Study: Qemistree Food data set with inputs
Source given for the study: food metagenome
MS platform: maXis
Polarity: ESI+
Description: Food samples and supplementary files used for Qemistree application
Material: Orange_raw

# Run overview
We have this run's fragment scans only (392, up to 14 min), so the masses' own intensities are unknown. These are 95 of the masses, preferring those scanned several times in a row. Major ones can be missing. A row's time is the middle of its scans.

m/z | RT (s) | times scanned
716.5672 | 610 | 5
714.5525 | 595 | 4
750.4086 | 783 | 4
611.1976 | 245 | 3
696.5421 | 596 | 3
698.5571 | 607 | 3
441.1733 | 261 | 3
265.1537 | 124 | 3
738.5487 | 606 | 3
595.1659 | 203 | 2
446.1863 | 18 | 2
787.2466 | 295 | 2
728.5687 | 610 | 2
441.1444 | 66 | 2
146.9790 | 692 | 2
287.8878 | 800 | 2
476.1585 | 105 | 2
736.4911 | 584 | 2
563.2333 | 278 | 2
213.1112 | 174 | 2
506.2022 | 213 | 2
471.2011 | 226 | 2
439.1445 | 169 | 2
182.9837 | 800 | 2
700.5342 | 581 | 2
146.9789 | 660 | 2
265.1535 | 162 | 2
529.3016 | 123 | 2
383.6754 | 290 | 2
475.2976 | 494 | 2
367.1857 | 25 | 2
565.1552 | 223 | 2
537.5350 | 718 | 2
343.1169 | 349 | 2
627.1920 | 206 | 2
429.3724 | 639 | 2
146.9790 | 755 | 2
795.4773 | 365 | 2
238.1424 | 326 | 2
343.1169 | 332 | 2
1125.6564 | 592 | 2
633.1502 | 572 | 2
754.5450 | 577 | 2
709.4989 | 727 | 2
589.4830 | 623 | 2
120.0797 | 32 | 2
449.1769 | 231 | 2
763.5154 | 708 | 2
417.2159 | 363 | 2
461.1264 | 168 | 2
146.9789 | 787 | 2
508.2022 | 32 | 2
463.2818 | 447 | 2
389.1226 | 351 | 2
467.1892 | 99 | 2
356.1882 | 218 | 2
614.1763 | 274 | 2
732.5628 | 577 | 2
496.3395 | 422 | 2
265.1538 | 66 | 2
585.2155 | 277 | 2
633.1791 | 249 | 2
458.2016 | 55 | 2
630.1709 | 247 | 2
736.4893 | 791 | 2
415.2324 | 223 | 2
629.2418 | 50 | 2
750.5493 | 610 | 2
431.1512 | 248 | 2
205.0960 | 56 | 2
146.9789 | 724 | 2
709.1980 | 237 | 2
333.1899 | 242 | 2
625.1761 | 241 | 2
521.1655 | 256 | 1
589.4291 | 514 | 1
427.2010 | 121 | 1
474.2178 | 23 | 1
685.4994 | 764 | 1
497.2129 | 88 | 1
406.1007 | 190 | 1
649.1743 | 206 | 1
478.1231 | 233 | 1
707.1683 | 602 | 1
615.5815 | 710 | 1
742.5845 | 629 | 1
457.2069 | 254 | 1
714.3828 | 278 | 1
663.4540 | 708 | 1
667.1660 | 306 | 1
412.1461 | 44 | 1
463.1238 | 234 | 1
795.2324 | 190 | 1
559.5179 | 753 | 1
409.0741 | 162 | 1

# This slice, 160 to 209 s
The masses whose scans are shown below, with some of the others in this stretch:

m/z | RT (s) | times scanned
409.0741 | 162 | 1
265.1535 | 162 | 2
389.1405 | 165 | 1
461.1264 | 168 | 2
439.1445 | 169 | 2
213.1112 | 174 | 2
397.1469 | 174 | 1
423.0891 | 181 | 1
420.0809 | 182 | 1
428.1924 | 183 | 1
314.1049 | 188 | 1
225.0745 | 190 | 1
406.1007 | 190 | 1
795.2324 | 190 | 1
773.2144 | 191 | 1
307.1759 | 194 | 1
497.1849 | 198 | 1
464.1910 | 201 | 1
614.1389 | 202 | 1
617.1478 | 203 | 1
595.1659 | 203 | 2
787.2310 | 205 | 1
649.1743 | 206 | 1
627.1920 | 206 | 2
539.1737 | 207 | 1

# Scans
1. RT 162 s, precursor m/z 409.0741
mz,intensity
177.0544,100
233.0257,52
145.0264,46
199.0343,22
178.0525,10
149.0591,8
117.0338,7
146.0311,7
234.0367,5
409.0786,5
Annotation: Likely O-Feruloylgalactaric acid, COc1cc(C=CC(=O)OC(C(=O)O)C(O)C(O)C(O)C(=O)O)ccc1O (C16H18O11, [M+Na]+). (p = 0.85).
Candidates for C16H18O11 [M+Na]+, with the chance of each: O-Feruloylgalactaric acid, COc1cc(C=CC(=O)OC(C(=O)O)C(O)C(O)C(O)C(=O)O)ccc1O 0.85 | none of these 0.15
Fragment ions: 199.0343 C10H8NaO3+ | 177.0544 C10H9O3+ feruloyl acylium | 149.0591 C9H9O2+ (piece *C=Cc1ccc(O)c(OC)c1) | 117.0338 C8H5O+

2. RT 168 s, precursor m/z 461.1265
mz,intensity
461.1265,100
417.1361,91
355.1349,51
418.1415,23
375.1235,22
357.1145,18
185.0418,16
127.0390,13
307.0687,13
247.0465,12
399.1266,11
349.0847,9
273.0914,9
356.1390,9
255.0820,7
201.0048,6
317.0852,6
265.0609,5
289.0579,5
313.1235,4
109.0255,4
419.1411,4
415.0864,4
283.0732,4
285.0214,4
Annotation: Ion C17H26NaO13+, likely [M+Na]+ of C17H26O13; structure open. (p = 0.96).
Fragment ions: 461.1265 C17H26NaO13+ precursor | 417.1361 C16H26NaO11+ (loss of CO2) | 399.1266 C16H24NaO10+ (loss of CH2O3) | 375.1235 C14H24NaO10+ (loss of C3H2O3) | 355.1349 C15H24NaO8+ (loss of C2H2O5) | 317.0852 C13H17O9+ (loss of C4H9NaO4) | 285.0214 C9H10NaO9+ (loss of C8H16O4) | 273.0914 C10H18NaO7+ (loss of C7H8O6) | 255.0820 C10H16NaO6+ | 127.0390 C6H7O3+ | 109.0255 C4H6NaO2+

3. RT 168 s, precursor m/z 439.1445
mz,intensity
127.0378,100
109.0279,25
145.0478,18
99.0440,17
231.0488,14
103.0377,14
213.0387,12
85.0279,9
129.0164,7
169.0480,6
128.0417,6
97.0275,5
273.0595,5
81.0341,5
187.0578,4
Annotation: Elutes with scan 2, and the two masses fit one molecule, C17H26O13, as [M+Na]+ there and [M+H]+ here. So this ion is probably C17H27O13+.
Fragment ions: 273.0595 C11H13O8+ (loss of C6H14O5) | 231.0488 C9H11O7+ | 213.0387 C9H9O6+ | 187.0578 C8H11O5+ | 169.0480 C8H9O4+ | 145.0478 C6H9O4+ | 129.0164 C5H5O4+ | 127.0378 C6H7O3+ | 109.0279 C6H5O2+ | 103.0377 C4H7O3+ | 99.0440 C5H7O2+ | 97.0275 C5H5O2+ | 85.0279 C4H5O2+ | 81.0341 C5H5O+

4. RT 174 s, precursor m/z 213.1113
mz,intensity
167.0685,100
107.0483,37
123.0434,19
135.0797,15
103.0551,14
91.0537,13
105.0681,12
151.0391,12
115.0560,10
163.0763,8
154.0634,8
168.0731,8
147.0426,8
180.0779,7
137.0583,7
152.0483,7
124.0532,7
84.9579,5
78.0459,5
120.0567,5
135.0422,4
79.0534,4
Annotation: Ion C11H17O4+, likely [M+H]+ of C11H16O4; structure open. (p = 1.00). Likely class: Phenols.
Fragment ions: 167.0685 C9H11O3+ (loss of C2H6O) | 151.0391 C8H7O3+ | 147.0426 C9H7O2+ | 137.0583 C8H9O2+ (loss of C3H8O2) | 135.0797 C9H11O+ (loss of C2H6O3) | 135.0422 C8H7O2+ | 123.0434 C7H7O2+ (loss of C4H10O2) | 107.0483 C7H7O+ (loss of C4H10O3) | 105.0681 C8H9+ (loss of C3H8O4) | 91.0537 C7H7+ (loss of C4H10O4) | 79.0534 C6H7+ (loss of C5H10O4)

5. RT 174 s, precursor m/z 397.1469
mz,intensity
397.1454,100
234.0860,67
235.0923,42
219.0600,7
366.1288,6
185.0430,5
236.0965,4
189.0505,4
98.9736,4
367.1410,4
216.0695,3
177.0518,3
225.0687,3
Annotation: Tentatively Dihydrosyringin, COc1cc(CCCO)cc(OC)c1OC1OC(CO)C(O)C(O)C1O or a related isomer (C17H26O9, [M+Na]+). (p = 0.53). Likely class: Organooxygen compounds.
Fragment ions: 397.1454 C17H26NaO9+ precursor | 235.0923 C11H16NaO4+ (loss of C6H10O5) | 219.0600 C10H12NaO4+ (loss of C7H14O5) | 189.0505 C9H10NaO3+ | 185.0430 C8H9O5+

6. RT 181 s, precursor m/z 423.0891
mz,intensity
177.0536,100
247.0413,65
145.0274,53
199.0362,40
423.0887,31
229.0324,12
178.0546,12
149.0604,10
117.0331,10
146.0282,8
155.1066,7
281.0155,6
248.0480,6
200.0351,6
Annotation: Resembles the [M+Na]+ spectrum of 4-Feruloylquinic acid (COc1cc(C=CC(=O)OC2C(O)CC(O)(C(=O)O)CC2O)ccc1O, m/z 391.1000); the precursor differs by +O2. Formula C17H20O11, [M+Na]+. The formula is firmer than the structure.
Fragment ions: 423.0887 C17H20NaO11+ precursor | 177.0536 C10H9O3+ | 145.0274 C9H5O2+ | 117.0331 C8H5O+

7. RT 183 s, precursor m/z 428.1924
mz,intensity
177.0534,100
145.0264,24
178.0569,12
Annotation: Composition C20H30NO9+; not identified further. (p = 0.94).
Fragment ions: 177.0534 C10H9O3+ | 145.0264 C9H5O2+

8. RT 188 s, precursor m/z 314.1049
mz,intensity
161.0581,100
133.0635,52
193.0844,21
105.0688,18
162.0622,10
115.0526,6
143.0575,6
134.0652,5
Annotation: Composition C14H20NO5S+; not identified further. (p = 0.99).
Fragment ions: 193.0844 C11H13O3+ (loss of C3H7NO2S) | 161.0581 C10H9O2+ (loss of C4H11NO3S) | 133.0635 C9H9O+ (loss of C5H11NO4S) | 115.0526 C9H7+ (loss of C5H13NO5S) | 105.0688 C8H9+

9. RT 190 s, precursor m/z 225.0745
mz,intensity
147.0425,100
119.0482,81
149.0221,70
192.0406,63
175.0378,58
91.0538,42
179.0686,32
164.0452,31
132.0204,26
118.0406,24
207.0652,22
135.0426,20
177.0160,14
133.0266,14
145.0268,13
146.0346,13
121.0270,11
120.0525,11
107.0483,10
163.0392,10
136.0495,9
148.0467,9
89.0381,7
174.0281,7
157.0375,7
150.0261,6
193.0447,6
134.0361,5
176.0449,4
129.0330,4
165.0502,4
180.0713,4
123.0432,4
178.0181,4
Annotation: Tentative: Sinapic acid (C11H12O5, [M+H]+), COc1cc(C=CC(=O)O)cc(OC)c1O, or a close isomer.
Fragment ions: 207.0652 C11H11O4+ (loss of H2O) | 179.0686 C10H11O3+ (loss of CH2O2) | 177.0160 C9H5O4+ | 175.0378 C10H7O3+ | 163.0392 C9H7O3+ (loss of C2H6O2) | 149.0221 C8H5O3+ (loss of C3H8O2) | 147.0425 C9H7O2+ (loss of C2H6O3) | 145.0268 C9H5O2+ | 135.0426 C8H7O2+ (loss of C3H6O3) | 129.0330 C9H5O+ | 123.0432 C7H7O2+ (loss of C4H6O3) | 121.0270 C7H5O2+ (loss of C4H8O3) | 119.0482 C8H7O+ (loss of C3H6O4) | 107.0483 C7H7O+ (loss of C4H6O4) | 91.0538 C7H7+ (loss of C4H6O5) | 89.0381 C7H5+ (loss of C4H8O5)

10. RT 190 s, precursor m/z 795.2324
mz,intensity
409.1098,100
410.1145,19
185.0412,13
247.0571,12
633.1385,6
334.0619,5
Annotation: Composition C34H44NaO20+; not identified further. (p = 0.97).
Fragment ions: 633.1385 C27H30NaO16+ (loss of C7H14O4) | 185.0412 C6H10NaO5+

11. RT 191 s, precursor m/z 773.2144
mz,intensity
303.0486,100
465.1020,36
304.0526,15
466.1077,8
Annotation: Tentatively CC1OC(OCC2OC(Oc3cc(O)c4c(=O)c(OC5OC(CO)C(O)C(O)C5O)c(-c5ccc(O)c(O)c5)oc4c3)C(O)C(O)C2O)C(O)C(O)C1O or a related isomer (C33H40O21, [M+H]+). (p = 0.53). Likely class: Flavonoids.
Fragment ions: 303.0486 C15H11O7+

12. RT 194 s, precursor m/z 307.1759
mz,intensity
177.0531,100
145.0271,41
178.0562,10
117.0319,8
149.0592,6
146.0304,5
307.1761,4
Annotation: Feruloyl agmatine, C15H22N4O3, [M+H]+, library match (level 2). SMILES c1(OC)cc(C=CC(=O)NCCCCN=C(N)N)ccc1O. Compound class: Phenylpropanoids and polyketides > Cinnamic acids and derivatives.
Fragment ions: 307.1761 C15H23N4O3+ precursor | 177.0531 C10H9O3+ feruloyl acylium | 149.0592 C9H9O2+ (piece *C=Cc1ccc(O)c(OC)c1) | 145.0271 C9H5O2+ (loss of C6H18N4O) | 117.0319 C8H5O+ (loss of C7H18N4O2)

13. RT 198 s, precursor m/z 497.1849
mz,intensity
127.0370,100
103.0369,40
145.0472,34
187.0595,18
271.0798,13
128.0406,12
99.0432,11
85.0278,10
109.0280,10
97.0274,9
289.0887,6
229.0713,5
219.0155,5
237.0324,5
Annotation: Composition C20H33O14+; not identified further. (p = 0.96). Likely class: Saccharolipids.
Fragment ions: 289.0887 C12H17O8+ | 271.0798 C12H15O7+ | 187.0595 C8H11O5+ | 145.0472 C6H9O4+ | 127.0370 C6H7O3+ | 109.0280 C6H5O2+ | 103.0369 C4H7O3+ | 99.0432 C5H7O2+ | 97.0274 C5H5O2+ | 85.0278 C4H5O2+

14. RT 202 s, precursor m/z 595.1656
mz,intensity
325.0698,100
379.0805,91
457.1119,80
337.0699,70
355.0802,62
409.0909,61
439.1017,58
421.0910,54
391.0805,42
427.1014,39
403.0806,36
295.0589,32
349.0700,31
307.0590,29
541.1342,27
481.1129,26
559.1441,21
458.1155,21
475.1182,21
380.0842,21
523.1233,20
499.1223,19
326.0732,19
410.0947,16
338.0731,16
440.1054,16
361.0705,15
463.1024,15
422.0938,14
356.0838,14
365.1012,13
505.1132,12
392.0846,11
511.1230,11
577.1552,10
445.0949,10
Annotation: [M+H]+, C27H30O15, O=c1cc(-c2ccc(O)cc2)oc2c(C3OC(CO)C(O)C(O)C3O)c(O)c(C3OC(CO)C(O)C(O)C3O)c(O)c12, Vicenin 2 [level 2] The spectrum does not separate it from 5,7-dihydroxy-3-(4-hydroxyphenyl)-6,8-bis[3,4,5-trihydroxy-6-(hydroxymethyl)oxan-2-yl]chromen-4-one (O=c1c(-c2ccc(O)cc2)coc2c(C3OC(CO)C(O)C(O)C3O)c(O)c(C3OC(CO)C(O)C(O)C3O)c(O)c12). Class: Phenylpropanoids and polyketides / Flavonoids.
Fragment ions: 577.1552 C27H29O14+ (loss of H2O) | 559.1441 C27H27O13+ (loss of 2 H2O) | 541.1342 C27H25O12+ (loss of 3 H2O) | 523.1233 C27H23O11+ | 511.1230 C26H23O11+ | 499.1223 C25H23O11+ | 475.1182 C23H23O11+ (loss of C4H8O4) | 439.1017 C16H23O14+ (loss of C11H8O) | 421.0910 C16H21O13+ (loss of C11H10O2) | 409.0909 C15H21O13+ (loss of C12H10O2) | 403.0806 C16H19O12+ (loss of C11H12O3) | 365.1012 C21H17O6+ | 361.0705 C14H17O11+ | 355.0802 C19H15O7+ | 337.0699 C19H13O6+ | 325.0698 C18H13O6+ | 307.0590 C18H11O5+ | 295.0589 C17H11O5+

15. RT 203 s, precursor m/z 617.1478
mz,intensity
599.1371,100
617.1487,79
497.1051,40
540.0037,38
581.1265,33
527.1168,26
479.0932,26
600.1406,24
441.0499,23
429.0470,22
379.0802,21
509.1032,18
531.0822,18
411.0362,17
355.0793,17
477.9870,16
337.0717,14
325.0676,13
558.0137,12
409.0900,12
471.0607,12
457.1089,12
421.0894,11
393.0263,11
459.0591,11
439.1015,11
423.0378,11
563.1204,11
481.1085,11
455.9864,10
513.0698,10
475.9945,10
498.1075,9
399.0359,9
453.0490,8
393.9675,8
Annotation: Appears at about the same time as scan 14, and the two masses fit one molecule, C27H30O15, as [M+H]+ there and [M+Na]+ here. Tentatively Vicenin 2, O=c1cc(-c2ccc(O)cc2)oc2c(C3OC(CO)C(O)C(O)C3O)c(O)c(C3OC(CO)C(O)C(O)C3O)c(O)c12 or a related isomer (C27H30O15, [M+Na]+). (p = 0.53).
Candidates for C27H30O15 [M+Na]+, with the chance of each: Vicenin 2, O=c1cc(-c2ccc(O)cc2)oc2c(C3OC(CO)C(O)C(O)C3O)c(O)c(C3OC(CO)C(O)C(O)C3O)c(O)c12 0.30 | none of these 0.70
Fragment ions: 617.1487 C27H30NaO15+ precursor | 599.1371 C27H28NaO14+ (loss of H2O)

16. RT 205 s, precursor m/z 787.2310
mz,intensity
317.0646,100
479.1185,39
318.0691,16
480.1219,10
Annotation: Composition C34H43O21+; not identified further. (p = 1.00).
Candidates, with the chance of each: COc1cc(-c2oc3cc(OC4OC(COC5OC(C)C(O)C(O)C5O)C(O)C(O)C4O)cc(O)c3c(=O)c2OC2OC(CO)C(O)C(O)C2O)ccc1O as [M+H]+ 0.12 | COc1cc(-c2oc3cc(OC4OC(CO)C(O)C(O)C4O)cc(O)c3c(=O)c2OC2OC(COC3OC(C)C(O)C(O)C3O)C(O)C(O)C2O)ccc1O as [M+H]+ 0.08 | COc1ccc(-c2oc3cc(OC4OC(CO)C(O)C(O)C4O)cc(O)c3c(=O)c2OC2OC(COC3OC(C)C(O)C(O)C3O)C(O)C(O)C2O)cc1O as [M+H]+ 0.07 | COc1cc(-c2[o+]c3cc(O)cc(OC4OC(CO)C(O)C(O)C4O)c3cc2OC2OC(COC3OC(C)C(O)C(O)C3O)C(O)C(O)C2O)cc(O)c1O as [M]+ 0.07 | none of these 0.66
Fragment ions: 317.0646 C16H13O7+

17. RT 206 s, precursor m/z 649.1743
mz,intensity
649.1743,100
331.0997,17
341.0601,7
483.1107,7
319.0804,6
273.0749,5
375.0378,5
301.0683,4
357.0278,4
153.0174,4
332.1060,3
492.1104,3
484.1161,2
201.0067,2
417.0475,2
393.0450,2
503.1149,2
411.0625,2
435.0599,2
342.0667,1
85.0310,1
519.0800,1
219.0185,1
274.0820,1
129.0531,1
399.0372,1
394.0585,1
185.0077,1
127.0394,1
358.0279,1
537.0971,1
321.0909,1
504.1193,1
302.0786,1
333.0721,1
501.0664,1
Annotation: Ion C28H34NaO16+, likely [M+Na]+ of C28H34O16; structure open. (p = 0.93). Likely class: Flavonoids. This ion alone may not settle the call.
Fragment ions: 649.1743 C28H34NaO16+ precursor | 411.0625 C19H16NaO9+ | 319.0804 C16H15O7+ | 273.0749 C15H13O5+ | 185.0077 C7H5O6+ | 153.0174 C7H5O4+ | 129.0531 C6H9O3+ | 127.0394 C6H7O3+

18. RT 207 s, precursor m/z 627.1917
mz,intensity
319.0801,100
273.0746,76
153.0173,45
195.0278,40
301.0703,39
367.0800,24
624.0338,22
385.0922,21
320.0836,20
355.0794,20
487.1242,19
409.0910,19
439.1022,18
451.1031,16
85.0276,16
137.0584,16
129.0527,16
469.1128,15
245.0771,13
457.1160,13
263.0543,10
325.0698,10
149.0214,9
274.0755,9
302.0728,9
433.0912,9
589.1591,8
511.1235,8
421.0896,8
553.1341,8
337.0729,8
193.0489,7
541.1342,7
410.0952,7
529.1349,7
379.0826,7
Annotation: Appears at about the same time as scan 17, and together they fit one molecule, C28H34O16, as [M+Na]+ there and [M+H]+ here. So this ion is probably C28H35O16+.
Candidates for C28H34O16 [M+H]+, with the chance of each: COc1ccc(C2Oc3cc(OC4OC(CO)C(O)C(O)C4OC4OC(C)C(O)C(O)C4O)cc(O)c3C(=O)C2O)cc1O 0.08 | COc1cc(C2Oc3cc(O)cc(O)c3C(=O)C2OC2OC(COC3OC(C)C(O)C(O)C3O)C(O)C(O)C2O)ccc1O 0.03 | none of these 0.89
Fragment ions: 541.1342 C27H25O12+ | 529.1349 C26H25O12+ | 487.1242 C17H27O16+ (loss of C11H8) | 469.1128 C17H25O15+ (loss of C11H10O) | 457.1160 C16H25O15+ (loss of C12H10O) | 451.1031 C17H23O14+ (loss of C11H12O2) | 439.1022 C16H23O14+ (loss of C12H12O2) | 433.0912 C17H21O13+ (loss of C11H14O3) | 409.0910 C15H21O13+ | 379.0826 C14H19O12+ | 355.0794 C19H15O7+ | 337.0729 C12H17O11+ | 325.0698 C18H13O6+ | 319.0801 C16H15O7+ | 301.0703 C16H13O6+ | 273.0746 C15H13O5+ | 263.0543 C13H11O6+ | 245.0771 C14H13O4+ | 195.0278 C9H7O5+ | 193.0489 C10H9O4+ | 153.0173 C7H5O4+ | 149.0214 C8H5O3+ | 137.0584 C8H9O2+ | 129.0527 C6H9O3+ | 85.0276 C4H5O2+

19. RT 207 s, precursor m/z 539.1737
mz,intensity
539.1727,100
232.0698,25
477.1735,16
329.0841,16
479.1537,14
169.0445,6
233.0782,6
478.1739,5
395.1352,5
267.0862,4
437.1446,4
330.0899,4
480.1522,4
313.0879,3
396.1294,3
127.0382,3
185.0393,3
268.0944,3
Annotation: Tentatively COc1cc(C=CCO)cc(OC)c1OC1OC(COC(=O)CC(C)(O)CC(=O)O)C(O)C(O)C1O or a related isomer (C23H32O13, [M+Na]+). (p = 0.56). Likely class: Saccharolipids.
Fragment ions: 539.1727 C23H32NaO13+ precursor | 477.1735 C22H30NaO10+ (loss of CH2O3) | 437.1446 C21H25O10+ | 267.0862 C13H15O6+ | 185.0393 C6H10NaO5+ | 169.0445 C6H10NaO4+ | 127.0382 C6H7O3+

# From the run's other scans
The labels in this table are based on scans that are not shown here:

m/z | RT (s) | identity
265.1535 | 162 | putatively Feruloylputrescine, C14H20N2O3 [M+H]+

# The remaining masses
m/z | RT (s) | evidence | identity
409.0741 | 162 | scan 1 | likely O-Feruloylgalactaric acid, C16H18O11 [M+Na]+
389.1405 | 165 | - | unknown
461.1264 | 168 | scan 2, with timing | probably [M+Na]+ of the molecule that gives 439.1445 (C17H26O13)
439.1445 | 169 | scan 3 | probably C17H26O13 [M+H]+
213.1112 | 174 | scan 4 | probably C11H16O4 [M+H]+
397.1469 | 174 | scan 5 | tentatively Dihydrosyringin or an isomer, C17H26O9 [M+Na]+
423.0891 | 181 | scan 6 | probably C17H20O11 [M+Na]+
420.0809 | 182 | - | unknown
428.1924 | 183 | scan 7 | C20H30NO9+
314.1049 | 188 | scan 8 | C14H20NO5S+
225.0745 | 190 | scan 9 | tentatively Sinapic acid or an isomer, C11H12O5 [M+H]+
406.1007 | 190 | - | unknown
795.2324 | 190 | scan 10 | C34H44NaO20+
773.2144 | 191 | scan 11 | tentatively CC1OC(OCC2OC(Oc3cc(O)c4c(=O)c(OC5OC(CO)C(O)C(O)C5O)c(-c5ccc(O)c(O)c5)oc4c3)C(O)C(O)C2O)C(O)C(O)C1O or an isomer, C33H40O21 [M+H]+
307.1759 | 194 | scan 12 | putatively Feruloyl agmatine, C15H22N4O3 [M+H]+
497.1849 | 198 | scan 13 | C20H33O14+
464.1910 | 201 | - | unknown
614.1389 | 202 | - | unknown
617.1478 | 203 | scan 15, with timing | probably [M+Na]+ of the molecule that gives 595.1659 (putatively Vicenin 2 or an isomer)
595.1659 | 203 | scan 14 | putatively Vicenin 2 or an isomer, C27H30O15 [M+H]+
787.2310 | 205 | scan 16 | C34H43O21+
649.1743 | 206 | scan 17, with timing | probably [M+Na]+ of the molecule that gives 627.1920 (C28H34O16)
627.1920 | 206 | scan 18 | probably C28H34O16 [M+H]+
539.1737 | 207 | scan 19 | tentatively COc1cc(C=CCO)cc(OC)c1OC1OC(COC(=O)CC(C)(O)CC(=O)O)C(O)C(O)C1O or an isomer, C23H32O13 [M+Na]+

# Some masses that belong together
- At 169 s, 2 masses probably come from one molecule, C17H26O13: 439.1445 [M+H]+ and 461.1264 [M+Na]+.
- At 203 s, 2 masses probably come from one molecule, putatively Vicenin 2 or an isomer (C27H30O15): 595.1659 [M+H]+ and 617.1478 [M+Na]+.
- At 206 s, 2 masses probably come from one molecule, C28H34O16: 627.1920 [M+H]+ and 649.1743 [M+Na]+.